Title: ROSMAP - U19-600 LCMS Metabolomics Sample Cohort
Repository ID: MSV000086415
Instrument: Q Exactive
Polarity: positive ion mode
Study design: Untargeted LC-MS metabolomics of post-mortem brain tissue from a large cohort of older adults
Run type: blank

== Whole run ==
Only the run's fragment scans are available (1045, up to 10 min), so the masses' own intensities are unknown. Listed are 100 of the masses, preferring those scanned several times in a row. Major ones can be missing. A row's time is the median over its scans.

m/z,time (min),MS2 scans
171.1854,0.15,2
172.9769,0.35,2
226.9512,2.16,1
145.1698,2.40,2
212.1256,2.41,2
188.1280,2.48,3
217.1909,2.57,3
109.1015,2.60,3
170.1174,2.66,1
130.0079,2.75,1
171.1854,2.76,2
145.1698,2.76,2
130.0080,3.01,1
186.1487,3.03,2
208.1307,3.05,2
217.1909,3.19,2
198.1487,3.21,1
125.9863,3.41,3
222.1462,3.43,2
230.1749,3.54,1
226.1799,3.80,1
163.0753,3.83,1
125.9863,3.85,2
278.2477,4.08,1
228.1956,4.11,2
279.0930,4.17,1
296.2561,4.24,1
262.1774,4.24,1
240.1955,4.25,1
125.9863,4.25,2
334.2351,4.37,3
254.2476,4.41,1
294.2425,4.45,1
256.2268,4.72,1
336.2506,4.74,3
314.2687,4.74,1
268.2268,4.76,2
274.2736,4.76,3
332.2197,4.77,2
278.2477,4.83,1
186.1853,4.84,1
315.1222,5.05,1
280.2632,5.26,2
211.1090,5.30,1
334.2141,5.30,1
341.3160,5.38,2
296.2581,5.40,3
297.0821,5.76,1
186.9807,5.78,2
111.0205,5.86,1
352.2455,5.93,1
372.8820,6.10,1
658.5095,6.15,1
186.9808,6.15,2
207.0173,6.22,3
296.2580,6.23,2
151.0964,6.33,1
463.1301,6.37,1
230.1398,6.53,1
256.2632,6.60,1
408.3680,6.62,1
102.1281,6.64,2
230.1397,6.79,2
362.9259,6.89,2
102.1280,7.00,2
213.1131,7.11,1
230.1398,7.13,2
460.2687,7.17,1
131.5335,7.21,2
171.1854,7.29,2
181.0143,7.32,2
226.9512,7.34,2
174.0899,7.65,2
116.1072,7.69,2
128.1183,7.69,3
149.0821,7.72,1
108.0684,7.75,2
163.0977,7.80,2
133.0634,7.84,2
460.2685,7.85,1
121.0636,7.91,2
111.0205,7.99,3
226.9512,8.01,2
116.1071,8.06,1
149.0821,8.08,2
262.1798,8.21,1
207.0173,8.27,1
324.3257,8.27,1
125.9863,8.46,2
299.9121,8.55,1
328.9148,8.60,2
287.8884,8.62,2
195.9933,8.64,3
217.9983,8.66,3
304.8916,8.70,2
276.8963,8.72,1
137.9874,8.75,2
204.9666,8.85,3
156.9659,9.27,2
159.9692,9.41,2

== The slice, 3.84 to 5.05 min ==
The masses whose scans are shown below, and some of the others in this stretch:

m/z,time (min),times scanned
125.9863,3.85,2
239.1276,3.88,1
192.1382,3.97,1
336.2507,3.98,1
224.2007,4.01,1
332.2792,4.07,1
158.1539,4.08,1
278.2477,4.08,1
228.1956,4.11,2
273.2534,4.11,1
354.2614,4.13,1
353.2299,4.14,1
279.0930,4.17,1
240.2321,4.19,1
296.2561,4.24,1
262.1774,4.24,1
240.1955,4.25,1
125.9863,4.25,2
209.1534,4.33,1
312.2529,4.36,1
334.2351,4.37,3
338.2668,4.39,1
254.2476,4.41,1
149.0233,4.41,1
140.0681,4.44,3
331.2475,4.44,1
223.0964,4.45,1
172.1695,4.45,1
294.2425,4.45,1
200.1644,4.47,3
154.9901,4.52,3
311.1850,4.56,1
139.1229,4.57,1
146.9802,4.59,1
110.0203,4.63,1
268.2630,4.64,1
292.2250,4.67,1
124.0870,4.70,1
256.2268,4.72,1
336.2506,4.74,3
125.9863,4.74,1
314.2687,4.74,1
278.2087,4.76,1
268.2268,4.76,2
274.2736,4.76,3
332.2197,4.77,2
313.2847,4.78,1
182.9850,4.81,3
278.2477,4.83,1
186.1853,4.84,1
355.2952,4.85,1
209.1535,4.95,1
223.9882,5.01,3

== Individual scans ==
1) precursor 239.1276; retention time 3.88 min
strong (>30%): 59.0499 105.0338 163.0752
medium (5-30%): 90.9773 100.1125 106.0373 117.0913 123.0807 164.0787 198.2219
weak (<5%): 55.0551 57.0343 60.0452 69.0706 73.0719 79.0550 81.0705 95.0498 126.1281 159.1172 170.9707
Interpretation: C13H19O4+; most likely C13H18O4 as [M+H]+. No structure assigned. Likely class: Benzene and substituted derivatives.
Structure candidates for C13H18O4 [M+H]+, most likely first:
1-(1-hydroxypropan-2-yloxy)propan-2-yl benzoate, CC(CO)OCC(C)OC(=O)c1ccccc1: 0.05
3-(3-hydroxypropoxy)propyl benzoate, O=C(OCCCOCCCO)c1ccccc1: 0.04
1-(2-hydroxypropoxy)propan-2-yl benzoate, CC(O)COCC(C)OC(=O)c1ccccc1: 0.03
none of these: 0.88
Peak formulas, by exact mass:
m/z 163.0752 C10H11O2+ (C3H8O2 lost)
m/z 123.0807 C8H11O+
m/z 117.0913 C6H13O2+
m/z 105.0338 C7H5O+
m/z 95.0498 C6H7O+
m/z 81.0705 C6H9+
m/z 69.0706 C5H9+
m/z 59.0499 C3H7O+
m/z 57.0343 C3H5O+

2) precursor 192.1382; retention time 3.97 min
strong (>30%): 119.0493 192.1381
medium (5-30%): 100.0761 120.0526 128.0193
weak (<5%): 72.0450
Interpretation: The ion is C12H18NO+. Likely class: Benzene and substituted derivatives.
Peak formulas, by exact mass:
m/z 192.1381 C12H18NO+ precursor
m/z 119.0493 C8H7O+ (C4H11N lost)
m/z 100.0761 C5H10NO+ (C7H8 lost)

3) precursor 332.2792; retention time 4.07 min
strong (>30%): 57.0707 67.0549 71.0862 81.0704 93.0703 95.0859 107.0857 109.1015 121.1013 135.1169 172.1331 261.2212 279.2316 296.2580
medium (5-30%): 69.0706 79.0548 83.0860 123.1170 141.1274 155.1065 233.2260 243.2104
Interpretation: The ion is C18H38NO4+.
Peak formulas, by exact mass:
m/z 296.2580 C18H34NO2+ (2 H2O lost)
m/z 279.2316 C18H31O2+ (2 H2O + NH3 lost)
m/z 261.2212 C18H29O+
m/z 243.2104 C18H27+
m/z 233.2260 C17H29+
m/z 172.1331 C9H18NO2+
m/z 155.1065 C9H15O2+
m/z 141.1274 C9H17O+
m/z 135.1169 C10H15+
m/z 123.1170 C9H15+
m/z 121.1013 C9H13+
m/z 109.1015 C8H13+
m/z 107.0857 C8H11+
m/z 95.0859 C7H11+
m/z 93.0703 C7H9+
m/z 83.0860 C6H11+
m/z 81.0704 C6H9+
m/z 79.0548 C6H7+
m/z 71.0862 C5H11+
m/z 69.0706 C5H9+
m/z 67.0549 C5H7+
m/z 57.0707 C4H9+

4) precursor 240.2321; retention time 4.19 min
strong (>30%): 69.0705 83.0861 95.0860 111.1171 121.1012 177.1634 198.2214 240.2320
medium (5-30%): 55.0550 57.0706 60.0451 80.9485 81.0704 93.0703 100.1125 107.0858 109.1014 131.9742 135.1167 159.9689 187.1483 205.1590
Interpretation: The ion is C15H30NO+.
Peak formulas, by exact mass:
m/z 240.2320 C15H30NO+ precursor
m/z 198.2214 C13H28N+ (C2H2O lost)
m/z 177.1634 C13H21+
m/z 121.1012 C9H13+
m/z 111.1171 C8H15+
m/z 109.1014 C8H13+
m/z 107.0858 C8H11+
m/z 100.1125 C6H14N+
m/z 95.0860 C7H11+
m/z 93.0703 C7H9+
m/z 83.0861 C6H11+
m/z 81.0704 C6H9+
m/z 69.0705 C5H9+
m/z 60.0451 C2H6NO+
m/z 57.0706 C4H9+
m/z 55.0550 C4H7+

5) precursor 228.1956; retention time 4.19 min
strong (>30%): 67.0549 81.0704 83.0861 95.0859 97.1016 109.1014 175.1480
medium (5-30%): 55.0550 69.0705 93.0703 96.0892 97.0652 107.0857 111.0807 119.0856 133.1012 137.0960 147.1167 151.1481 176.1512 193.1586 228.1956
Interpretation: The ion is C13H26NO2+. Likely class: Fatty Acyls.
Peak formulas, by exact mass:
m/z 228.1956 C13H26NO2+ precursor
m/z 193.1586 C13H21O+ (H2O + NH3 lost)
m/z 175.1480 C13H19+ (2 H2O + NH3 lost)
m/z 151.1481 C11H19+ (C2H7NO2 lost)
m/z 147.1167 C11H15+
m/z 133.1012 C10H13+
m/z 119.0856 C9H11+
m/z 111.0807 C7H11O+
m/z 109.1014 C8H13+
m/z 107.0857 C8H11+
m/z 97.1016 C7H13+
m/z 97.0652 C6H9O+
m/z 95.0859 C7H11+
m/z 93.0703 C7H9+
m/z 83.0861 C6H11+
m/z 81.0704 C6H9+
m/z 69.0705 C5H9+
m/z 67.0549 C5H7+
m/z 55.0550 C4H7+

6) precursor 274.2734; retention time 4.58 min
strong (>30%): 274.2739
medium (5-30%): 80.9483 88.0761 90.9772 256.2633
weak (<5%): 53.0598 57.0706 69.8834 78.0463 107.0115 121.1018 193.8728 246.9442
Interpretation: Tentative composition C16H36NO2+.

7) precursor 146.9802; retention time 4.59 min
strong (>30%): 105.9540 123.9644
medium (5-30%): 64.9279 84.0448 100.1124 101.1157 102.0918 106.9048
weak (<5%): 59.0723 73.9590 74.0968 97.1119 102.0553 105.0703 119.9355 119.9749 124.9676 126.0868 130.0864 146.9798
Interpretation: Likely inorganic or metal-containing ion.

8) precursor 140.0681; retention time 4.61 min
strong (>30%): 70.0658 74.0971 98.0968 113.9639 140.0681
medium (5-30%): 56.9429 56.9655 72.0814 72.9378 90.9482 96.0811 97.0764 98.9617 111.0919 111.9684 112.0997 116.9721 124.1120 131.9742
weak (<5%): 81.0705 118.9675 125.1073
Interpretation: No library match. No confident formula.

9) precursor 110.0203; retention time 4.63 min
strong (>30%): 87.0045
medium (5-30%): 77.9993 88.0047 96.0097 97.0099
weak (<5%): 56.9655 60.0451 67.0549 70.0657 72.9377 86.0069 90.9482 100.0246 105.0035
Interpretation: Likely inorganic or metal-containing ion.

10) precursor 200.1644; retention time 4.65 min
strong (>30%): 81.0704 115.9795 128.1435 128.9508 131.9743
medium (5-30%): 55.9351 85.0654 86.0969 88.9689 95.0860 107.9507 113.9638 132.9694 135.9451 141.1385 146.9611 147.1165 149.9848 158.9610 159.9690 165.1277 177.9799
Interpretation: Tentative composition C11H22NO2+. Some main peaks are unassigned, so the spectrum may be mixed.

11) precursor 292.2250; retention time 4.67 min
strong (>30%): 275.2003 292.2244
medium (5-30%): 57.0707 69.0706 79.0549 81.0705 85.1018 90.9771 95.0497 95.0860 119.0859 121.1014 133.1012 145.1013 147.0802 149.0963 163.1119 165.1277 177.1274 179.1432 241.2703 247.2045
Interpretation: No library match. No confident formula. Neutral losses: NH3 to 275.2003, CH3NO to 247.2045.

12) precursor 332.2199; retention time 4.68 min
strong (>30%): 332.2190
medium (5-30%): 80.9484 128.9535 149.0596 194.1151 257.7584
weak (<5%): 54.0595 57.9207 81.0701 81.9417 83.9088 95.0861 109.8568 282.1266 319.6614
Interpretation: Tentative composition C18H31NNaO3+. This scan alone may not settle the call.

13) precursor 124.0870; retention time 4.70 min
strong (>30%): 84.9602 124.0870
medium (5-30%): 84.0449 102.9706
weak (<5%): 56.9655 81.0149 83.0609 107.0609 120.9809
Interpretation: The ion is C6H10N3+. This scan alone may not settle the call.

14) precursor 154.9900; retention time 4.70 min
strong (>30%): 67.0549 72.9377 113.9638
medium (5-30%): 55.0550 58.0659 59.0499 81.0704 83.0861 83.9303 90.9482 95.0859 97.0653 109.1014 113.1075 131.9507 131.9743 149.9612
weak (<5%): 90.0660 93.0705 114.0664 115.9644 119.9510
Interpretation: Probably not a sample metabolite as such: iron adduct ion, FeC4H7N2O+.

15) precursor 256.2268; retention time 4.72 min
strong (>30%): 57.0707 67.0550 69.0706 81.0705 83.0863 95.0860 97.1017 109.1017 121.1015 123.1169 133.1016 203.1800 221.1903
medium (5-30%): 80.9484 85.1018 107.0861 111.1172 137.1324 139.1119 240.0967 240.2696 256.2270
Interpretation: C15H30NO2+; most likely C15H26O2 as [M+NH4]+. No structure assigned.
Peak formulas, by exact mass:
m/z 256.2270 C15H30NO2+ precursor
m/z 221.1903 C15H25O+ (H2O + NH3 lost)
m/z 203.1800 C15H23+ (2 H2O + NH3 lost)
m/z 139.1119 C9H15O+
m/z 137.1324 C10H17+
m/z 133.1016 C10H13+
m/z 123.1169 C9H15+
m/z 121.1015 C9H13+
m/z 111.1172 C8H15+
m/z 109.1017 C8H13+
m/z 107.0861 C8H11+
m/z 97.1017 C7H13+
m/z 95.0860 C7H11+
m/z 85.1018 C6H13+
m/z 83.0863 C6H11+
m/z 81.0705 C6H9+
m/z 69.0706 C5H9+
m/z 67.0550 C5H7+
m/z 57.0707 C4H9+

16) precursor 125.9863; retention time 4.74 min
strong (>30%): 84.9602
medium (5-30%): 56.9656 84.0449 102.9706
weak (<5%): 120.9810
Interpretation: Probably not a sample metabolite as such: calcium adduct ion, CaC3H4NO2+.

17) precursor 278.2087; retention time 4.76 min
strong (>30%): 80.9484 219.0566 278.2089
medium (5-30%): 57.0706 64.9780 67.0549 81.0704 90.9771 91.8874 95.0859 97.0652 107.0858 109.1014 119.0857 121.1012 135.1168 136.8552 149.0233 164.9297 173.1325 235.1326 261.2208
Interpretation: The ion is C15H29NNaO2+. This ion alone may not settle the call. Some main peaks are unassigned, so the spectrum may be mixed.

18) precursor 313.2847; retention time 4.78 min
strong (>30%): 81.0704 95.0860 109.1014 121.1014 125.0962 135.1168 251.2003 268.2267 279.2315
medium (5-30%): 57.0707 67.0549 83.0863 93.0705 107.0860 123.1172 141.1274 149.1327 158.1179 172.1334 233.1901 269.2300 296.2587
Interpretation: Tentative composition C18H37N2O2+. This ion alone may not settle the call.
Peak formulas, by exact mass:
m/z 296.2587 C18H34NO2+ (NH3 lost)
m/z 268.2267 C16H30NO2+ (C2H7N lost)
m/z 172.1334 C9H18NO2+
m/z 158.1179 C8H16NO2+
m/z 149.1327 C11H17+
m/z 141.1274 C9H17O+
m/z 135.1168 C10H15+
m/z 125.0962 C8H13O+
m/z 123.1172 C9H15+
m/z 121.1014 C9H13+
m/z 109.1014 C8H13+
m/z 107.0860 C8H11+
m/z 95.0860 C7H11+
m/z 93.0705 C7H9+
m/z 83.0863 C6H11+
m/z 81.0704 C6H9+
m/z 67.0549 C5H7+
m/z 57.0707 C4H9+

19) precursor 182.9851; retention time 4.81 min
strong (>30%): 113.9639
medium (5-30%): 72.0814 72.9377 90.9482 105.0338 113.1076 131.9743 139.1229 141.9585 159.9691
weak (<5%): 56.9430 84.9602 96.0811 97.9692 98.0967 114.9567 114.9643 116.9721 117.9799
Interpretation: Likely inorganic or metal-containing ion.

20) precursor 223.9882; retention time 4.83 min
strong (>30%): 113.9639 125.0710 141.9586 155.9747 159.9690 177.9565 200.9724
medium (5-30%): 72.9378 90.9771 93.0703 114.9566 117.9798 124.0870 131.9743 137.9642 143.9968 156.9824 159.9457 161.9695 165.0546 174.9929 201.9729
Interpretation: Likely inorganic or metal-containing ion.

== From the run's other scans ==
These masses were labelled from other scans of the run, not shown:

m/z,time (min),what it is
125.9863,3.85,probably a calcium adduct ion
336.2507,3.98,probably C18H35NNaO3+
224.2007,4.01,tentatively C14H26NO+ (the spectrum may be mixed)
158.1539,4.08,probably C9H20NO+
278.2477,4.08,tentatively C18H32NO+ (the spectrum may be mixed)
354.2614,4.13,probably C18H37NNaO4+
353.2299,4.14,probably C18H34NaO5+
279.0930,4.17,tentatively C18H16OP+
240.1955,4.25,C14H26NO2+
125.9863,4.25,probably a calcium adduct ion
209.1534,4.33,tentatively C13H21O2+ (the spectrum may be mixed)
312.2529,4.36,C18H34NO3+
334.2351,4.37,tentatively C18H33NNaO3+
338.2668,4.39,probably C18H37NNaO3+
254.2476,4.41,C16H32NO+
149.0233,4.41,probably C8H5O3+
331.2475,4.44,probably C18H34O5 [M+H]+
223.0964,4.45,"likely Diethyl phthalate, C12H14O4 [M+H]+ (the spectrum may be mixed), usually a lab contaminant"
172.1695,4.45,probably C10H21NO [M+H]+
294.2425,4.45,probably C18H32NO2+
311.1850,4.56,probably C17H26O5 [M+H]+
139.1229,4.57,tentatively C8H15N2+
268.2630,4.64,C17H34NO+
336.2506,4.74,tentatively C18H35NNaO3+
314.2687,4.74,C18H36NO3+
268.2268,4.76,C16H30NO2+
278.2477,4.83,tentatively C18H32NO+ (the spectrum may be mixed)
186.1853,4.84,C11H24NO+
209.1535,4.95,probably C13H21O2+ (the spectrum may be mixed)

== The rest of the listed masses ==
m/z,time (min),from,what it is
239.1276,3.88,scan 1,probably C13H18O4 [M+H]+
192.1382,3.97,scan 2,C12H18NO+
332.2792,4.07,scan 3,C18H38NO4+
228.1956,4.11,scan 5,C13H26NO2+
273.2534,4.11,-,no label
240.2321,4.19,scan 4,C15H30NO+
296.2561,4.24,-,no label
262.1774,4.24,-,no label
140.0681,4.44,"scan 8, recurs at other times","no label (perhaps background, or a peak's tail)"
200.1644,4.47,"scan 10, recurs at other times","tentatively C11H22NO2+ (the spectrum may be mixed) (perhaps background, or a peak's tail)"
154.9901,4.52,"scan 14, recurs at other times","probably an iron adduct ion (perhaps background, or a peak's tail)"
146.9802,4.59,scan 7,probably an inorganic or metal-containing ion
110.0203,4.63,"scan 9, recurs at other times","probably an inorganic or metal-containing ion (perhaps background, or a peak's tail)"
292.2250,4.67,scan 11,no label
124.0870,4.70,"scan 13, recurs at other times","probably C6H10N3+ (perhaps background, or a peak's tail)"
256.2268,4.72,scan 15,probably C15H26O2 [M+NH4]+
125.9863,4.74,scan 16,probably a calcium adduct ion
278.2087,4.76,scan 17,probably C15H29NNaO2+ (the spectrum may be mixed)
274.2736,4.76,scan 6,tentatively C16H36NO2+
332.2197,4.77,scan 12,tentatively C18H31NNaO3+
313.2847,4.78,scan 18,tentatively C18H37N2O2+
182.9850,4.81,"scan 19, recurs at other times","probably an inorganic or metal-containing ion (perhaps background, or a peak's tail)"
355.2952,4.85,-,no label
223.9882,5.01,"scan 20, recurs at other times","probably an inorganic or metal-containing ion (perhaps background, or a peak's tail)"